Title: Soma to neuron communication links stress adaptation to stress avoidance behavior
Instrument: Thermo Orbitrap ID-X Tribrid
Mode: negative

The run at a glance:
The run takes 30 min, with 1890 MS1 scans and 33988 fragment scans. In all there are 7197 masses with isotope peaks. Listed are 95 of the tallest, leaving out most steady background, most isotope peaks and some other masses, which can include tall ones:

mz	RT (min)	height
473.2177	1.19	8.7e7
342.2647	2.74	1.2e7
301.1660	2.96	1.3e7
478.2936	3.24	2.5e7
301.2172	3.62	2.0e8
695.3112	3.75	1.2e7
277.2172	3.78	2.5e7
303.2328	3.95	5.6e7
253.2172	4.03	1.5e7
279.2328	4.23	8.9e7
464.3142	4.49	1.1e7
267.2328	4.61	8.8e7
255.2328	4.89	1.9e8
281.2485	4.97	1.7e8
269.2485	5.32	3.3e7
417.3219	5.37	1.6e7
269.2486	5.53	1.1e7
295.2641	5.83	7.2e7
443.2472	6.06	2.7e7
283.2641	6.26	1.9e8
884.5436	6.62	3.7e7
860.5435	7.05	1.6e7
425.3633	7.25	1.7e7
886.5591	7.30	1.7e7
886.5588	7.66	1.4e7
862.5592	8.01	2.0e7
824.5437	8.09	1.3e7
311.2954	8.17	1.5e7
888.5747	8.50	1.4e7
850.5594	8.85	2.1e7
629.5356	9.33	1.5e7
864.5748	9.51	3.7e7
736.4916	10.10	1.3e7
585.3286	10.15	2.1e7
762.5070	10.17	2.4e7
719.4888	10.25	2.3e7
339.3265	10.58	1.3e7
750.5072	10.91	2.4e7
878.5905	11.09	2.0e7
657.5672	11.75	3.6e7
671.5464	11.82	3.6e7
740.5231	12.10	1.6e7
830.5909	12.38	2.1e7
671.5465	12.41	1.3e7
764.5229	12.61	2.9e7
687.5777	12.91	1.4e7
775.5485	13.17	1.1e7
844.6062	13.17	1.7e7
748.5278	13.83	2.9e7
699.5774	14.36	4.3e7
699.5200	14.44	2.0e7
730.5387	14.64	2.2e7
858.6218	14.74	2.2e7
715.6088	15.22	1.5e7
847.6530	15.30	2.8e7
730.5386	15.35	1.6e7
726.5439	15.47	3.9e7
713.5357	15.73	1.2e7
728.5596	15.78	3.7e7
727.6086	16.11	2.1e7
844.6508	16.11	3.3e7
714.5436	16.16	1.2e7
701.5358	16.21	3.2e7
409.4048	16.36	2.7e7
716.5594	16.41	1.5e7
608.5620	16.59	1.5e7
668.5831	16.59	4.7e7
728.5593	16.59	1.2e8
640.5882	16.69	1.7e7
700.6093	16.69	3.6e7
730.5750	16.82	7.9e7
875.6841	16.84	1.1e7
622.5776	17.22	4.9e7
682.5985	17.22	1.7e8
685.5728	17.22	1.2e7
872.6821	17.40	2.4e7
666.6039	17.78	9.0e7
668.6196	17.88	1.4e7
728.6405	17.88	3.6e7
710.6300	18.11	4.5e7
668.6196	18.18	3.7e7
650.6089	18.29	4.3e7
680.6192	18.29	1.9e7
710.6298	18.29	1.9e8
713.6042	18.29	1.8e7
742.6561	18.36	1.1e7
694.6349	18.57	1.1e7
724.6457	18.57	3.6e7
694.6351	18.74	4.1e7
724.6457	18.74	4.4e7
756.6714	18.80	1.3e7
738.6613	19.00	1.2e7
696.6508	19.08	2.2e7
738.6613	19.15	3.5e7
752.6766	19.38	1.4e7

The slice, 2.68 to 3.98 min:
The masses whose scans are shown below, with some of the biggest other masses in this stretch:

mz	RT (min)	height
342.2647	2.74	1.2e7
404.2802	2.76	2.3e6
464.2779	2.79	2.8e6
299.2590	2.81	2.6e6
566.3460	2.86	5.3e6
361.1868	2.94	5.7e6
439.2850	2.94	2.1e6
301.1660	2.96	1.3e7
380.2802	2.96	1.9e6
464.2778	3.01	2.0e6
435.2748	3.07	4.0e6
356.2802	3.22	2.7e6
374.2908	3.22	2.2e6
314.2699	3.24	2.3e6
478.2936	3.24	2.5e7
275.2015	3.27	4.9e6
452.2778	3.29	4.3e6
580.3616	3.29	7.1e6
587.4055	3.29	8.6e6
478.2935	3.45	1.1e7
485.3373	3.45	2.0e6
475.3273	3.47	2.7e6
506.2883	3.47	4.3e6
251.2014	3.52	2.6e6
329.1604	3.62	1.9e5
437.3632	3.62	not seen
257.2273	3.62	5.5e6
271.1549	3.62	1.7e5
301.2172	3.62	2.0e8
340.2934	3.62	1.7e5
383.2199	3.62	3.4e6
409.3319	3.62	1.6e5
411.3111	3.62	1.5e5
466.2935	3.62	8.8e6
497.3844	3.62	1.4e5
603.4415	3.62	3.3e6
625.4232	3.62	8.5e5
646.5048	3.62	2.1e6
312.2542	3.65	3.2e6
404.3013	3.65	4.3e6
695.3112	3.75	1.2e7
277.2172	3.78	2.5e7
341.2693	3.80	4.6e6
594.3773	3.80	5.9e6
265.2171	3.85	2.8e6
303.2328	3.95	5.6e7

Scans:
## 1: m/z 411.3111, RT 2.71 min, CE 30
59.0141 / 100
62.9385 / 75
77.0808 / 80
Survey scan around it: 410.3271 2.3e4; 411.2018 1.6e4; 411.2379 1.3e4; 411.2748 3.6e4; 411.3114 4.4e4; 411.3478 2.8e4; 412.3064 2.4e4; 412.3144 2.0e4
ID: Ion formula probably C24H43O5-. The spectrum may be mixed.

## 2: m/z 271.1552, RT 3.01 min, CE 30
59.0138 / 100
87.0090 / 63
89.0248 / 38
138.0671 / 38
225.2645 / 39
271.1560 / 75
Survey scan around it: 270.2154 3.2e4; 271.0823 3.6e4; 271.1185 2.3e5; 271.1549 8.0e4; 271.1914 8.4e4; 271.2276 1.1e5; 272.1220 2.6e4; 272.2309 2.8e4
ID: Ion formula probably C14H23O5-. This scan alone may not settle the call. Estimated probability 0.84. The spectrum may be mixed.
Annotated peaks: 271.1560 precursor; 89.0248 C3H5O3-; 87.0090 C3H3O3-; 59.0138 C2H3O2-

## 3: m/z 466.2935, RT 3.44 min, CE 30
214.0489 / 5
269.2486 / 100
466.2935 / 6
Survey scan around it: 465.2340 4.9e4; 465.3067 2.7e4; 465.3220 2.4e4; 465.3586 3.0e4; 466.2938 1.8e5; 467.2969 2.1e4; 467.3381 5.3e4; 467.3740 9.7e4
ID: Lipid: LPE 17:0 (C22H46NO7P, [M-H]-).
Annotated peaks: 466.2935 precursor; 269.2486 C17H33O2-; 214.0489 C5H13NO6P-

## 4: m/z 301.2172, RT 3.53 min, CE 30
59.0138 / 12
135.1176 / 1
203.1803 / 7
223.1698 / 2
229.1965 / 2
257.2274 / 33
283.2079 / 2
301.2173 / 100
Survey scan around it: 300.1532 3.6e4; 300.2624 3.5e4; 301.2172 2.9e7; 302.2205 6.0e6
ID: Ion formula C20H29O2-; adduct and structure open. Estimated probability 1.00. Likely class: Fatty Acyls.
Annotated peaks: 301.2173 precursor; 257.2274 C19H29- loss of CO2; 229.1965 C17H25- loss of C3H4O2; 223.1698 C14H23O2- loss of C6H6; 203.1803 C15H23- loss of C5H6O2; 135.1176 C10H15-; 59.0138 C2H3O2-

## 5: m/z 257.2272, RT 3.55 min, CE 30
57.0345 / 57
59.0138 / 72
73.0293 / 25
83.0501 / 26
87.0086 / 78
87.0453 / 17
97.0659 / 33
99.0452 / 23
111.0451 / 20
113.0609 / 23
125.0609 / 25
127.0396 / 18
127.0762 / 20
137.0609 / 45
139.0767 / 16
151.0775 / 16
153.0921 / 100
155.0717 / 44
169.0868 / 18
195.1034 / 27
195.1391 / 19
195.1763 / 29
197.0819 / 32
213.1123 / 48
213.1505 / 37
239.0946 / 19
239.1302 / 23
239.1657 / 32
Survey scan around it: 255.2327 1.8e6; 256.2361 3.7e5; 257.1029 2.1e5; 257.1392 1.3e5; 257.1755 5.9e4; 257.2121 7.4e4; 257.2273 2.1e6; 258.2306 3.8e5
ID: Elutes with scan 4, whose fragments include this mass, so it may be a piece formed before the scan. Without that clue: No annotation.

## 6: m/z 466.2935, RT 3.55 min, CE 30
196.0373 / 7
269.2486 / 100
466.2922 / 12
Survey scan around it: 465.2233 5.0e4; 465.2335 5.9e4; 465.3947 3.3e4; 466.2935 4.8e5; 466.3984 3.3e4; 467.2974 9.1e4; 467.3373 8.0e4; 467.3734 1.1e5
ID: Fragments are those of a lysophosphatidylethanolamine. Mass fits LPE 17:0, C22H46NO7P, as [M-H]-.
Annotated peaks: 466.2922 precursor; 269.2486 C17H33O2-; 196.0373 C5H11NO5P-

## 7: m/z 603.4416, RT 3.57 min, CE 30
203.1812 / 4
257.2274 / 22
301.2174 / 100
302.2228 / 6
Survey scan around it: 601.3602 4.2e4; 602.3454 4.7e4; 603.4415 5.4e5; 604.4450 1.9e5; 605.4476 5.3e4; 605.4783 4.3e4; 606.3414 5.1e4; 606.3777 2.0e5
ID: Comes out with scan 4, and together they fit one molecule, C20H30O2, as [M-H]- there and [2M-H]- here. So this ion is probably C40H59O4-.
Annotated peaks: 301.2174 C20H29O2-; 257.2274 C19H29-; 203.1812 C15H23-

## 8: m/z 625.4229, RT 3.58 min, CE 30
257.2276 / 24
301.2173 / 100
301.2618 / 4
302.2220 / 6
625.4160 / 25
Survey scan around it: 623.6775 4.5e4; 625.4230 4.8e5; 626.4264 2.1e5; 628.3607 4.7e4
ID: Appears at about the same time as scan 4, and together they fit one molecule, C20H30O2, as [M-H]- there and [2M+Na-2H]- here. That would make the ion C40H58NaO4-.
Annotated peaks: 301.2173 C20H29O2-; 257.2276 C19H29-

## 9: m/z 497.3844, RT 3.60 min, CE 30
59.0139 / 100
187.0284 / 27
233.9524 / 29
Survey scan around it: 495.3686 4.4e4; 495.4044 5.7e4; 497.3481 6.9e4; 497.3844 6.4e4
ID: Ion formula probably C29H53O6-. This ion alone may not settle the call. Estimated probability 0.87. The spectrum may be mixed.
Annotated peaks: 59.0139 C2H3O2-

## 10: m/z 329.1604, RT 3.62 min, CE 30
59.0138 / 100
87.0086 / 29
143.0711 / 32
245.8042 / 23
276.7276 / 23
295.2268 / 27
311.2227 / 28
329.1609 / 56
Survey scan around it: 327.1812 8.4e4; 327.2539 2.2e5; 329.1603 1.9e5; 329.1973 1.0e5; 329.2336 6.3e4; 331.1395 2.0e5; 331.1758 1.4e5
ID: Ion formula C16H25O7-; adduct and structure open. This scan alone may not settle the call. Estimated probability 0.93.
Annotated peaks: 329.1609 precursor; 143.0711 C7H11O3-; 87.0086 C3H3O3-; 59.0138 C2H3O2-

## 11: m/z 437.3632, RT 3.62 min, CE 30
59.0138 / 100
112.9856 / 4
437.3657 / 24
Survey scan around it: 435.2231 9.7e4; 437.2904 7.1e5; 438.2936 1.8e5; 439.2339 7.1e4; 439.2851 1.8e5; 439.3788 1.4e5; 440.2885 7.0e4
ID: Ion formula C27H49O4-; adduct and structure open. Estimated probability 0.91.
Annotated peaks: 437.3657 precursor; 59.0138 C2H3O2-

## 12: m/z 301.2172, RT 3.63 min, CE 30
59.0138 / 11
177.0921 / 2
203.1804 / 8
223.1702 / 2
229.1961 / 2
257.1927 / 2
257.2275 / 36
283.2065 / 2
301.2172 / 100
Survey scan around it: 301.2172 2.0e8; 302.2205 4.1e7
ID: Lipid FA 20:5 (C20H30O2, [M-H]-); chains and positions are not fixed. Estimated probability 0.91.
Annotated peaks: 301.2172 precursor; 283.2065 C20H27O- loss of H2O; 257.2275 C19H29- loss of CO2; 229.1961 C17H25- loss of C3H4O2; 223.1702 C14H23O2- loss of C6H6; 203.1804 C15H23- loss of C5H6O2; 177.0921 C11H13O2-; 59.0138 C2H3O2-

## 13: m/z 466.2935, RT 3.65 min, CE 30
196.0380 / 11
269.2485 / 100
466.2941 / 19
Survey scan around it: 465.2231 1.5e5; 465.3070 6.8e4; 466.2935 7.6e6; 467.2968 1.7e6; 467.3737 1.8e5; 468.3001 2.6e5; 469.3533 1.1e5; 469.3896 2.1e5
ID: Lipid: LPE 17:0 (C22H46NO7P, [M-H]-). The spectrum gives chain length, not branching or attachment site.
Annotated peaks: 466.2941 precursor; 269.2485 C17H33O2-; 196.0380 C5H11NO5P-

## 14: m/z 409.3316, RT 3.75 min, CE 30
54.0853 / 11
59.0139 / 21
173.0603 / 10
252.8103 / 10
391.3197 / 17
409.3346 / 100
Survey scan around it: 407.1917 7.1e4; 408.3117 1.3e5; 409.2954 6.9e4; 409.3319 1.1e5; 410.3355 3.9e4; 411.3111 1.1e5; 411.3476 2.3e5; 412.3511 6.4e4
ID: Ion formula probably C25H45O4-.

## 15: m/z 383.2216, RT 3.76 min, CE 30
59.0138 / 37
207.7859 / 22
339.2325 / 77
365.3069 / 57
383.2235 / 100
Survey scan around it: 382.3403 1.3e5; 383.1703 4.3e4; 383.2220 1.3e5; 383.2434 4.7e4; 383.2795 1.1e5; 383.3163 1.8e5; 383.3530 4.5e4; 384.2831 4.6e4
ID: Elutes with scan 12, and together they fit one molecule, C20H30O2, as [M-H]- there and [M-H+CH3COONa]- here. Going by this scan only: Ion formula probably C24H31O4-. This scan alone may not settle the call. Estimated probability 0.77. The spectrum may be mixed.
Annotated peaks: 383.2235 precursor; 339.2325 C23H31O2- loss of CO2; 59.0138 C2H3O2-

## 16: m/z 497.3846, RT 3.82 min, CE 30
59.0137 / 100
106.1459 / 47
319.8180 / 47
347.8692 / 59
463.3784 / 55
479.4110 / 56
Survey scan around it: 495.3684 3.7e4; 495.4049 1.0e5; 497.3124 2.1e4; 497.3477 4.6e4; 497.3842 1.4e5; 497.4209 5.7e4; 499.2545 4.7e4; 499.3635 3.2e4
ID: Ion formula probably C29H53O6-. This ion alone may not settle the call.

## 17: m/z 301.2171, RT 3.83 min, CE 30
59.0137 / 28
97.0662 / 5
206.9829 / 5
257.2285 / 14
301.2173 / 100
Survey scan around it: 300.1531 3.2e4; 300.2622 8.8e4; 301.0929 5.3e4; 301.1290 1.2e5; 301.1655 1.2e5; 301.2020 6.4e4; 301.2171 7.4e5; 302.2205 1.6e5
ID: Ion C20H29O2-, likely [M-H]- of C20H30O2; structure open. Estimated probability 0.79.
Annotated peaks: 301.2173 precursor; 97.0662 C6H9O-; 59.0137 C2H3O2-

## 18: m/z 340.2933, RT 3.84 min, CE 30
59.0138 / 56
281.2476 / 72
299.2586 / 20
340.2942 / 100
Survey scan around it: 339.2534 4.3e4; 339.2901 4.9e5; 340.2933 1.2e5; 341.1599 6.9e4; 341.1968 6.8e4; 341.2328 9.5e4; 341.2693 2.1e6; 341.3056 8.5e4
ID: Ion formula probably C21H39O3-. What was isolated is the M+1 isotope of that ion. Estimated probability 0.77.

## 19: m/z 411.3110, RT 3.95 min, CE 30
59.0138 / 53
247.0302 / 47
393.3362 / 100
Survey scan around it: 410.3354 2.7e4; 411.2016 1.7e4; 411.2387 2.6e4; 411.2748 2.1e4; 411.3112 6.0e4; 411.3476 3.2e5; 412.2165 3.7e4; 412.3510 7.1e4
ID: Ion formula probably C24H43O5-. This ion alone may not settle the call. The spectrum may be mixed.

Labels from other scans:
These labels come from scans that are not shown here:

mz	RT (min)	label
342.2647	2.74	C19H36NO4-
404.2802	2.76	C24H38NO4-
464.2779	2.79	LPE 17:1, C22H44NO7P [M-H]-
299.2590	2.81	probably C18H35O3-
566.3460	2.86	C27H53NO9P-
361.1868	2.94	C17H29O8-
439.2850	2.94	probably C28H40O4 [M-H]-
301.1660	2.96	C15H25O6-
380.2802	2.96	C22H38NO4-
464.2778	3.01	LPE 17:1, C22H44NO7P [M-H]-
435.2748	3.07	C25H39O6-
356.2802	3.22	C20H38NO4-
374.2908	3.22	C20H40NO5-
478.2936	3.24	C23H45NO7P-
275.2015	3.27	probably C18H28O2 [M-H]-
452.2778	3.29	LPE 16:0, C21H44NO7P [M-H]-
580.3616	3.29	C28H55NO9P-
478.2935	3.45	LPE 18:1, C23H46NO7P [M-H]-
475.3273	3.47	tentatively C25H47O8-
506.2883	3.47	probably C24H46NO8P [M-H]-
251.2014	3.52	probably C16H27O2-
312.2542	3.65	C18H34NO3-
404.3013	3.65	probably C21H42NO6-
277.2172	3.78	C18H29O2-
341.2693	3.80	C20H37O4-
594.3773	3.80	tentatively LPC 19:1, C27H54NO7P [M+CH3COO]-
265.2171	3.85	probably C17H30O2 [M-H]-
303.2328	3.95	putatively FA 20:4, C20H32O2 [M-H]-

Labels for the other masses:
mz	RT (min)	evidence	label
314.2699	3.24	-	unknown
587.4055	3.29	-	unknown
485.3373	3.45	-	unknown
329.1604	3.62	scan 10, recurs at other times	probably C16H25O7- (perhaps background, or a peak's tail)
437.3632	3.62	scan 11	C27H49O4- (not in the survey scan, so doubtful)
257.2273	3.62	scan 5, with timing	probably an in-source fragment of the molecule that gives 301.2172 (FA 20:5)
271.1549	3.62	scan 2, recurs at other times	tentatively C14H23O5- (the spectrum may be mixed) (perhaps background, or a peak's tail)
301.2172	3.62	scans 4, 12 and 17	FA 20:5, C20H30O2 [M-H]-
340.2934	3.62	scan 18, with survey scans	probably an isotope peak of 339.2901
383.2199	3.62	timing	probably [M-H+CH3COONa]- of the molecule that gives 301.2172 (FA 20:5)
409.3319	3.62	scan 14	tentatively C25H45O4-
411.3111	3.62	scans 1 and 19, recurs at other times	tentatively C24H43O5- (the spectrum may be mixed) (perhaps background, or a peak's tail)
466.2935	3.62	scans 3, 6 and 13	LPE 17:0, C22H46NO7P [M-H]-
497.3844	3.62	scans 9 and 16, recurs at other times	tentatively C29H53O6- (the spectrum may be mixed) (perhaps background, or a peak's tail)
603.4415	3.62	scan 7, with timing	probably [2M-H]- of the molecule that gives 301.2172 (FA 20:5)
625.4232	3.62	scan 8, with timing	probably [2M+Na-2H]- of the molecule that gives 301.2172 (FA 20:5)
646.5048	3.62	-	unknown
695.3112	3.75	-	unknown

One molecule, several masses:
- At 3.62 min, 5 masses probably come from one molecule, FA 20:5 (C20H30O2): 301.2172 [M-H]-, 383.2199 [M-H+CH3COONa]-, 603.4415 [2M-H]-, 625.4232 [2M+Na-2H]- and 257.2273 fragment.